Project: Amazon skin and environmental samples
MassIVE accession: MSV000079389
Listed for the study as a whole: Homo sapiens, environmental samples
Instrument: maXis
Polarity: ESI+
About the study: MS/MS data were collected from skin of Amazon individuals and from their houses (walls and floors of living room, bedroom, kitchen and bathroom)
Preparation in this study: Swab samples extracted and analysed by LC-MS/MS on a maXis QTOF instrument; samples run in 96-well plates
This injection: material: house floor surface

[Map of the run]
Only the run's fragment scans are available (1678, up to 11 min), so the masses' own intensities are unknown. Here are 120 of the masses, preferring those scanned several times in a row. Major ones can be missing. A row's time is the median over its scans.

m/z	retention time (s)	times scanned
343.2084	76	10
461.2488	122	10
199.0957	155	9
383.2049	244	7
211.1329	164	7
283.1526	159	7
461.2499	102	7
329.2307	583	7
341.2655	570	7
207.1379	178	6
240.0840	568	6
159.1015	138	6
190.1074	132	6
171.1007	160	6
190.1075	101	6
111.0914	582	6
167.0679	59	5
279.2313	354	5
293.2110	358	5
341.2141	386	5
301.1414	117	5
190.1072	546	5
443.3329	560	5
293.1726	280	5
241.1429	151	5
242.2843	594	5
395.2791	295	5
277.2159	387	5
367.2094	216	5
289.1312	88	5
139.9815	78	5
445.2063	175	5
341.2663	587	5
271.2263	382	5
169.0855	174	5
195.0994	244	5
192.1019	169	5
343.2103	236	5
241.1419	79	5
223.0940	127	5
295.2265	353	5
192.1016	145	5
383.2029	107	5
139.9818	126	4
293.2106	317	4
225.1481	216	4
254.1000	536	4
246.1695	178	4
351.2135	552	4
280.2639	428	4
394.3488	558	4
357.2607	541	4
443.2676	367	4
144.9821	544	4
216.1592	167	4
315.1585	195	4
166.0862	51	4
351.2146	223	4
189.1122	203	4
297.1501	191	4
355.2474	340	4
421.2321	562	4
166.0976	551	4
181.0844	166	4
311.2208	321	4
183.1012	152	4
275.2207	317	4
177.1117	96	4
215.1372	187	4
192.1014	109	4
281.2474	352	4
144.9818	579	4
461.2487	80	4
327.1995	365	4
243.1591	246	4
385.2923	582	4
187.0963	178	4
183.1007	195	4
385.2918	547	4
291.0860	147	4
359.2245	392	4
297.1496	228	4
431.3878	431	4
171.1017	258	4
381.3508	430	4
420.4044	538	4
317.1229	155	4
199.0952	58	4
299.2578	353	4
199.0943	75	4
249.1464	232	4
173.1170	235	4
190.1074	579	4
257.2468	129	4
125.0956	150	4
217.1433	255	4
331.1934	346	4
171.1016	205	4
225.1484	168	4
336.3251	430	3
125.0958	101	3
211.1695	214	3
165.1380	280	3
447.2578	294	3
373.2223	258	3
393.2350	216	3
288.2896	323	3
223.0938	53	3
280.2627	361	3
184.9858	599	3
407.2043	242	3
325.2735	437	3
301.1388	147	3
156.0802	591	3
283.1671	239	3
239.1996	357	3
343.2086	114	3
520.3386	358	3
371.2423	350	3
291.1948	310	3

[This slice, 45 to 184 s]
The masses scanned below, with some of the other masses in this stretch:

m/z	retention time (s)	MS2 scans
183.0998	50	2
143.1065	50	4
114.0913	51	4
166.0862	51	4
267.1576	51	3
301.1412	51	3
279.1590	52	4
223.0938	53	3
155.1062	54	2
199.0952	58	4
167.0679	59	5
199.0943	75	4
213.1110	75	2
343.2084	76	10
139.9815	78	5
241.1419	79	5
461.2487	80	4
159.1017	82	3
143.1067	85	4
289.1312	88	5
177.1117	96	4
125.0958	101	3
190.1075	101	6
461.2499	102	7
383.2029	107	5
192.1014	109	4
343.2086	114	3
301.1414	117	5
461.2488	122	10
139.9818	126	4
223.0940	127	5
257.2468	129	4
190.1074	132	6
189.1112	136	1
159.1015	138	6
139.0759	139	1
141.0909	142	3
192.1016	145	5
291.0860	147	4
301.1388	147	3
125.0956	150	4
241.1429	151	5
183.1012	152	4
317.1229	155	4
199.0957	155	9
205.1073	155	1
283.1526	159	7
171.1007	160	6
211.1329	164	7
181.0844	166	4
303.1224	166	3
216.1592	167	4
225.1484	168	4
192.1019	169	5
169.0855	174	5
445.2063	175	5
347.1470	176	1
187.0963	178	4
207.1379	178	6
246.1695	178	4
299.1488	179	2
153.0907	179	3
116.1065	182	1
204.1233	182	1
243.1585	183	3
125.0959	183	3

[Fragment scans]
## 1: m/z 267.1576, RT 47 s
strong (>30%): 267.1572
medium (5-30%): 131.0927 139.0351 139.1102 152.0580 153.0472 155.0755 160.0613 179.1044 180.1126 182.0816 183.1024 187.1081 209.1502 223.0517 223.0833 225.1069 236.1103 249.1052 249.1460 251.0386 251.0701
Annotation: Best ion formula, uncertain: C15H23O4+. This scan alone may not settle the call.

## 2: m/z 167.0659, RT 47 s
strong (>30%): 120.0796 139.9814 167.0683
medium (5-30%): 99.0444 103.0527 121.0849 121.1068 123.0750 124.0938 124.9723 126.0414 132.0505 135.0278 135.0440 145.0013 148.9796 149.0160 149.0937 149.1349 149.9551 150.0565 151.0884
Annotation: Mass differences fit CO2 to 123.0750. Fragments with one fitting formula: 99.0444 C5H7O2+. No formula scored well. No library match.

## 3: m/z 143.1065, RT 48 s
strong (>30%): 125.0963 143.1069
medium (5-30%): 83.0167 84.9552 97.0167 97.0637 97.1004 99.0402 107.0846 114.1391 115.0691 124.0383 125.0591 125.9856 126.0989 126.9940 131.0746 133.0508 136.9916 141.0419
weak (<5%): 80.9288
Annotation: Ion formula C8H15O2+; adduct and structure open.

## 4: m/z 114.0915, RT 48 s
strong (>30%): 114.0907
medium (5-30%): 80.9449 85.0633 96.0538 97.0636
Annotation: Ion formula C6H12NO+; adduct and structure open. This scan alone may not settle the call.

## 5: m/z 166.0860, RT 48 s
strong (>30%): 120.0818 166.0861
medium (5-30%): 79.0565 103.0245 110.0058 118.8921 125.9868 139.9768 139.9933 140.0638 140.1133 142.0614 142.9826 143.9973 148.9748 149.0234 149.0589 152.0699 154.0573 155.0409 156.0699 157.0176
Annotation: C9H12NO2+; most likely C9H11NO2 as [M+H]+. No structure assigned. Some main peaks are unassigned, so the spectrum may be mixed.

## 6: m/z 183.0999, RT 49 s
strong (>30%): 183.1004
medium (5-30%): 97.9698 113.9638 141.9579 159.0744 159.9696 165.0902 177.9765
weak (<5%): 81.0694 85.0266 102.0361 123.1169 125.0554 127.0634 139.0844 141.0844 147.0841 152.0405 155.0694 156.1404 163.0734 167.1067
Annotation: Best ion formula, uncertain: C6H11N6O+. This scan alone may not settle the call.

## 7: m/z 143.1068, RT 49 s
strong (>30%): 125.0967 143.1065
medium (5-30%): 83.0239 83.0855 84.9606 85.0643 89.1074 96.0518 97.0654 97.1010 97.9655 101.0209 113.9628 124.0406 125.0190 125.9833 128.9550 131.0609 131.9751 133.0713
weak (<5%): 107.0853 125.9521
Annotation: Ion formula C8H15O2+; adduct and structure open.

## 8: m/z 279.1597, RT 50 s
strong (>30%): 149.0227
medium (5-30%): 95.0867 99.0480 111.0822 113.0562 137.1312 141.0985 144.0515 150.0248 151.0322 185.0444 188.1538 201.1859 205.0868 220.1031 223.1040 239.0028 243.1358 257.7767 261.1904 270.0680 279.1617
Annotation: Tentatively Dibutyl phthalate, CCCCOC(=O)c1ccccc1C(=O)OCCCC or a related isomer (C16H22O4, [M+H]+). Confidence 0.52. Class: Benzene and substituted derivatives.
Assigned peaks:
m/z 279.1617 C16H23O4+ (precursor)
m/z 205.0868 C12H13O3+ (loss of C4H10O)
m/z 149.0227 C8H5O3+
Structure candidates for C16H22O4 [M+H]+, most likely first:
Dibutyl phthalate, CCCCOC(=O)c1ccccc1C(=O)OCCCC: 0.24
Butyl isobutyl phthalate, CCCCOC(=O)c1ccccc1C(=O)OCC(C)C: 0.10
not listed: 0.66

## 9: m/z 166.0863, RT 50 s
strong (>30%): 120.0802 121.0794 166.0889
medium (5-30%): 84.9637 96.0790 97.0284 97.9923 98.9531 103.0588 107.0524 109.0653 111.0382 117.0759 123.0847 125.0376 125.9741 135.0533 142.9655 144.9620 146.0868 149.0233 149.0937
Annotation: Mass differences fit CH2O2 to 120.0802. Fragments with one fitting formula: 120.0802 C8H10N+, 109.0653 C7H9O+. Possible markers: 120.0802 (phenylalanine immonium). No formula scored well. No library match.

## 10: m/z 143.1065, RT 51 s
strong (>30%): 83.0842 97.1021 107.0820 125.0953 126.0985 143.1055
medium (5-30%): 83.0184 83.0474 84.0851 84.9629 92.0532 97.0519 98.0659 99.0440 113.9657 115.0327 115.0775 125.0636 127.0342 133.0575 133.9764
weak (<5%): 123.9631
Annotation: Tentatively gamma-Octanolactone, CCCCC1CCC(=O)O1 or a related isomer (C8H14O2, [M+H]+).

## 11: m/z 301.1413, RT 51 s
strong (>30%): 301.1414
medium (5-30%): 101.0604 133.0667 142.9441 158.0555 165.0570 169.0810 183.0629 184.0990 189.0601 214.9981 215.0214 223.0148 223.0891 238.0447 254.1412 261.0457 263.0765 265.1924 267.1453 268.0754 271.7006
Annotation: Best ion formula, uncertain: C16H22NaO4+. This scan alone may not settle the call. Some main peaks are unassigned, so the spectrum may be mixed.

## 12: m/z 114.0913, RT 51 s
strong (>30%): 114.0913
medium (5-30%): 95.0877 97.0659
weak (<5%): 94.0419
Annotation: Ion formula C6H12NO+; adduct and structure open. This scan alone may not settle the call.

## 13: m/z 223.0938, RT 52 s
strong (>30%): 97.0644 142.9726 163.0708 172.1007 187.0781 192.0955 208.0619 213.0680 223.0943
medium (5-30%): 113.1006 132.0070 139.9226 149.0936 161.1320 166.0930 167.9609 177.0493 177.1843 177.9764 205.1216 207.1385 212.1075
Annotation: Best ion formula, uncertain: C10H16NaO4+. This scan alone may not settle the call. Some main peaks are unassigned, so the spectrum may be mixed.

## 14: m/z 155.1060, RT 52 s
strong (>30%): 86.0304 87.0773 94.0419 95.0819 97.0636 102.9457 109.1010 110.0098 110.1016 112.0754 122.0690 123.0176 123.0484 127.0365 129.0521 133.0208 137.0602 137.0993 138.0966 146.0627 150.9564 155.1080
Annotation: Best ion formula, uncertain: C9H15O2+. Some main peaks are unassigned, so the spectrum may be mixed.

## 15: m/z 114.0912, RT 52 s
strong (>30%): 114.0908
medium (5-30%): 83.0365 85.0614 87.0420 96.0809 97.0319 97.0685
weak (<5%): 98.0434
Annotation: Ion formula C6H12NO+; adduct and structure open. This scan alone may not settle the call.

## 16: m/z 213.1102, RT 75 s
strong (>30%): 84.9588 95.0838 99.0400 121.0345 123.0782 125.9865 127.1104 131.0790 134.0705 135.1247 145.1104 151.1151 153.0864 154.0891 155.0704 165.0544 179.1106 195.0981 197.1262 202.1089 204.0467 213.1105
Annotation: Mass differences fit C3H2O3 to 127.1104. Fragments with one fitting formula: 134.0705 C7H8N3+. No formula scored well. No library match.

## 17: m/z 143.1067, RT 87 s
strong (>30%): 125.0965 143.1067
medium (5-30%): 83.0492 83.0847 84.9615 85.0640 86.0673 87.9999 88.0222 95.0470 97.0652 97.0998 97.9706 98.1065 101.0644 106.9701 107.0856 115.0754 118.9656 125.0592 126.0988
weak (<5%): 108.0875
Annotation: Ion formula C8H15O2+; adduct and structure open. Confidence 1.00. Class: Lactones.
Assigned peaks:
m/z 143.1067 C8H15O2+ (precursor)
m/z 125.0965 C8H13O+ (loss of H2O)
m/z 115.0754 C6H11O2+ (loss of C2H4)
m/z 107.0856 C8H11+ (loss of 2 H2O)
m/z 97.0652 C6H9O+ (loss of C2H6O)
m/z 85.0640 C5H9O+ (loss of C3H6O)
m/z 83.0847 C6H11+ (loss of C2H4O2)
m/z 83.0492 C5H7O+ (loss of C3H8O)
Structure candidates for C8H14O2 [M+H]+, most likely first:
CCCC1CCCC(=O)O1: 0.17
4,4-dimethyloxepan-2-one, CC1(C)CCCOC(=O)C1: 0.10
gamma-Octanolactone, CCCCC1CCC(=O)O1: 0.10
not listed: 0.63

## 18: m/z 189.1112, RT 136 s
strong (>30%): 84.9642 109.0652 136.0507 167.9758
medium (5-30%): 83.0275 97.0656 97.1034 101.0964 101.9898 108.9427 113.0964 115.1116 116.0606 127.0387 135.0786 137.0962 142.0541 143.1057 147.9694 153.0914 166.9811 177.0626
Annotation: Best ion formula, uncertain: C9H17O4+. Another ion of the same compound would help confirm this. Some main peaks are unassigned, so the spectrum may be mixed.

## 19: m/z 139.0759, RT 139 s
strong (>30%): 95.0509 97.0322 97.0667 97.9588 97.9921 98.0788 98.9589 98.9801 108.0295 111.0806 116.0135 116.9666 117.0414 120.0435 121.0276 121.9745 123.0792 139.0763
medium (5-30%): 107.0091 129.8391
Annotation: Best ion formula, uncertain: C8H11O2+. Some main peaks are unassigned, so the spectrum may be mixed.

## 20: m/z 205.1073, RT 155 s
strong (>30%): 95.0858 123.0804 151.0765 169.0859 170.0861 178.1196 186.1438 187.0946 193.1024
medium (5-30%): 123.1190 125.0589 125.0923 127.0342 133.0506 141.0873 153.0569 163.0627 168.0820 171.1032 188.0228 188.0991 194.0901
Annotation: Ion formula C9H17O5+; adduct and structure open. Some main peaks are unassigned, so the spectrum may be mixed.

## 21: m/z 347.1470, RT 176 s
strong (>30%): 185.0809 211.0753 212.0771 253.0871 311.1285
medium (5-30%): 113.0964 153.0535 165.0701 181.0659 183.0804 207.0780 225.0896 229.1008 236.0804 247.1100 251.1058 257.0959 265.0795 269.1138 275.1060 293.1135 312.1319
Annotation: C19H23O6+; most likely C19H22O6 as [M+H]+. No structure assigned. Confidence 0.92.
Assigned peaks:
m/z 311.1285 C19H19O4+ (loss of 2 H2O)
m/z 275.1060 C19H15O2+
m/z 257.0959 C19H13O+
m/z 253.0871 C16H13O3+
m/z 251.1058 C17H15O2+
m/z 229.1008 C18H13+
m/z 225.0896 C15H13O2+
m/z 211.0753 C14H11O2+
m/z 185.0809 C9H13O4+
m/z 183.0804 C13H11O+
m/z 181.0659 C13H9O+
m/z 165.0701 C13H9+
m/z 113.0964 C7H13O+
Structure candidates for C19H22O6 [M+H]+, most likely first:
Oc1ccc2cc1-c1cc(ccc1O)CC(O)C(O)CC(O)C(O)C2: 0.35
Oc1ccc2cc1-c1cc(ccc1O)CC(O)C(O)C(O)CC(O)C2: 0.11
not listed: 0.54

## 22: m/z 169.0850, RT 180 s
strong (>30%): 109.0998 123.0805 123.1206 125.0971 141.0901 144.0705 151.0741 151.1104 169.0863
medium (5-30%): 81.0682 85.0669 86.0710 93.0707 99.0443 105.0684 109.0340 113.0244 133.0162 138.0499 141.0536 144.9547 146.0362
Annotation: Ion formula C9H13O3+; adduct and structure open. This scan alone may not settle the call.

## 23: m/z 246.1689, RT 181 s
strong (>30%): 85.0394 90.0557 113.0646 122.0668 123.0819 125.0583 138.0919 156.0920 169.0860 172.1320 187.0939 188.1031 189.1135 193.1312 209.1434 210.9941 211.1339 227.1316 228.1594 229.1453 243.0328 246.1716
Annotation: Best ion formula, uncertain: C12H24NO4+. This scan alone may not settle the call.

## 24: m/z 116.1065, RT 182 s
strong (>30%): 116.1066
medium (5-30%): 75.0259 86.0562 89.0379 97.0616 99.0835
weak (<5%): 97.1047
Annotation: Best ion formula, uncertain: C6H14NO+. This scan alone may not settle the call.

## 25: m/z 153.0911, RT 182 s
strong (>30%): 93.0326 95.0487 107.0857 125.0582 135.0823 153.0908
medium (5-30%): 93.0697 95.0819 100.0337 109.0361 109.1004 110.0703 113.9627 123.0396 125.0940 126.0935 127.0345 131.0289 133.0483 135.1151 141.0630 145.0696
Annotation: Ion formula C9H13O2+; adduct and structure open.

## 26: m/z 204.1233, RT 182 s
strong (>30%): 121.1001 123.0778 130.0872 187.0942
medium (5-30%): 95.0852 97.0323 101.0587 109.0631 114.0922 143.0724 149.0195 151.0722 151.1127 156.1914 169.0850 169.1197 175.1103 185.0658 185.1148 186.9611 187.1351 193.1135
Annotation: Ion formula C9H18NO4+; adduct and structure open. Some main peaks are unassigned, so the spectrum may be mixed.

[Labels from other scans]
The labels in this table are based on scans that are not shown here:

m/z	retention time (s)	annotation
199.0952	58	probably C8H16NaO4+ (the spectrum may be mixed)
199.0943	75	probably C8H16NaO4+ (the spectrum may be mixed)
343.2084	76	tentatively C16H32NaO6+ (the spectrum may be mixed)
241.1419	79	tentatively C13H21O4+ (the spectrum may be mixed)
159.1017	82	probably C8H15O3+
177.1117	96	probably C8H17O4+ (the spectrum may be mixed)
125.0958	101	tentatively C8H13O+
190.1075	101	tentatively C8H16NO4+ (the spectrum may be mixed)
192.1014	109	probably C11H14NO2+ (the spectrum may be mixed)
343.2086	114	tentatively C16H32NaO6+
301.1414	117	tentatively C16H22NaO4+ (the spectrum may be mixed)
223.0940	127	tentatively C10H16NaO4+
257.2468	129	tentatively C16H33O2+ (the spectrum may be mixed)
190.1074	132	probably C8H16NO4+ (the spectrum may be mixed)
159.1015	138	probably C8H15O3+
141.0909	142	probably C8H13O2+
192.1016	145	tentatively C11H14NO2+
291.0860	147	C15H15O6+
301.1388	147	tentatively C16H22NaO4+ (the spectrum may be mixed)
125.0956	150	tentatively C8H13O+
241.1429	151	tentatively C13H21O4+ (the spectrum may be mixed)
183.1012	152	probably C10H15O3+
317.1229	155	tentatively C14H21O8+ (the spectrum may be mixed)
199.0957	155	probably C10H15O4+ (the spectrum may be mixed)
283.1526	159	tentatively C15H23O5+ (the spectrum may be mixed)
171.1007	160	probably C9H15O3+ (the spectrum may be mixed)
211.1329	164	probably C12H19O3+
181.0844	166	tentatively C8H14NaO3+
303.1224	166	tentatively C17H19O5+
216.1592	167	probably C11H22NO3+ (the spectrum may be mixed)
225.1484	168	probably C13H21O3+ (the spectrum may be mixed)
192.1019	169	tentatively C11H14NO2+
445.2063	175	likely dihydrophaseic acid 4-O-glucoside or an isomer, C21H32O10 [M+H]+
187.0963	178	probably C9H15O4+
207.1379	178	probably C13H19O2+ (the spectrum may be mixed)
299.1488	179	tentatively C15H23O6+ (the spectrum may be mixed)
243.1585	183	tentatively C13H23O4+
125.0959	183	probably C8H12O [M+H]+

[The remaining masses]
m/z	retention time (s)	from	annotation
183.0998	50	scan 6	tentatively C6H11N6O+
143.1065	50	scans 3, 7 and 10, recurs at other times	tentatively gamma-Octanolactone or an isomer, C8H14O2 [M+H]+ (perhaps background, or a peak's tail)
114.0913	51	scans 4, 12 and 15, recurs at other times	probably C6H12NO+ (perhaps background, or a peak's tail)
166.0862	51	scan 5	probably C9H11NO2 [M+H]+ (the spectrum may be mixed)
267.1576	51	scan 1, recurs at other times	tentatively C15H23O4+ (perhaps background, or a peak's tail)
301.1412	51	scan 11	tentatively C16H22NaO4+ (the spectrum may be mixed)
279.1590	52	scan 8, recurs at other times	tentatively Dibutyl phthalate or an isomer, C16H22O4 [M+H]+, usually a lab contaminant (perhaps background, or a peak's tail)
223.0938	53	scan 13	tentatively C10H16NaO4+ (the spectrum may be mixed)
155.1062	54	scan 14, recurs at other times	tentatively C9H15O2+ (the spectrum may be mixed) (perhaps background, or a peak's tail)
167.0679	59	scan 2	unknown
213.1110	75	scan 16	unknown
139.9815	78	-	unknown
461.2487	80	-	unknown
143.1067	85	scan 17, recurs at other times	C8H15O2+ (perhaps background, or a peak's tail)
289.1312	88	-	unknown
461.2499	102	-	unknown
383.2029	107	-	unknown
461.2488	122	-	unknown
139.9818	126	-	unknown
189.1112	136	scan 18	tentatively C9H17O4+ (the spectrum may be mixed)
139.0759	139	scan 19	tentatively C8H11O2+ (the spectrum may be mixed)
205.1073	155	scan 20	probably C9H17O5+ (the spectrum may be mixed)
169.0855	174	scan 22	probably C9H13O3+
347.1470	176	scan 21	probably C19H22O6 [M+H]+
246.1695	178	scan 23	tentatively C12H24NO4+
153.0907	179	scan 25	probably C9H13O2+
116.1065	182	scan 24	tentatively C6H14NO+
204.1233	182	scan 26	probably C9H18NO4+ (the spectrum may be mixed)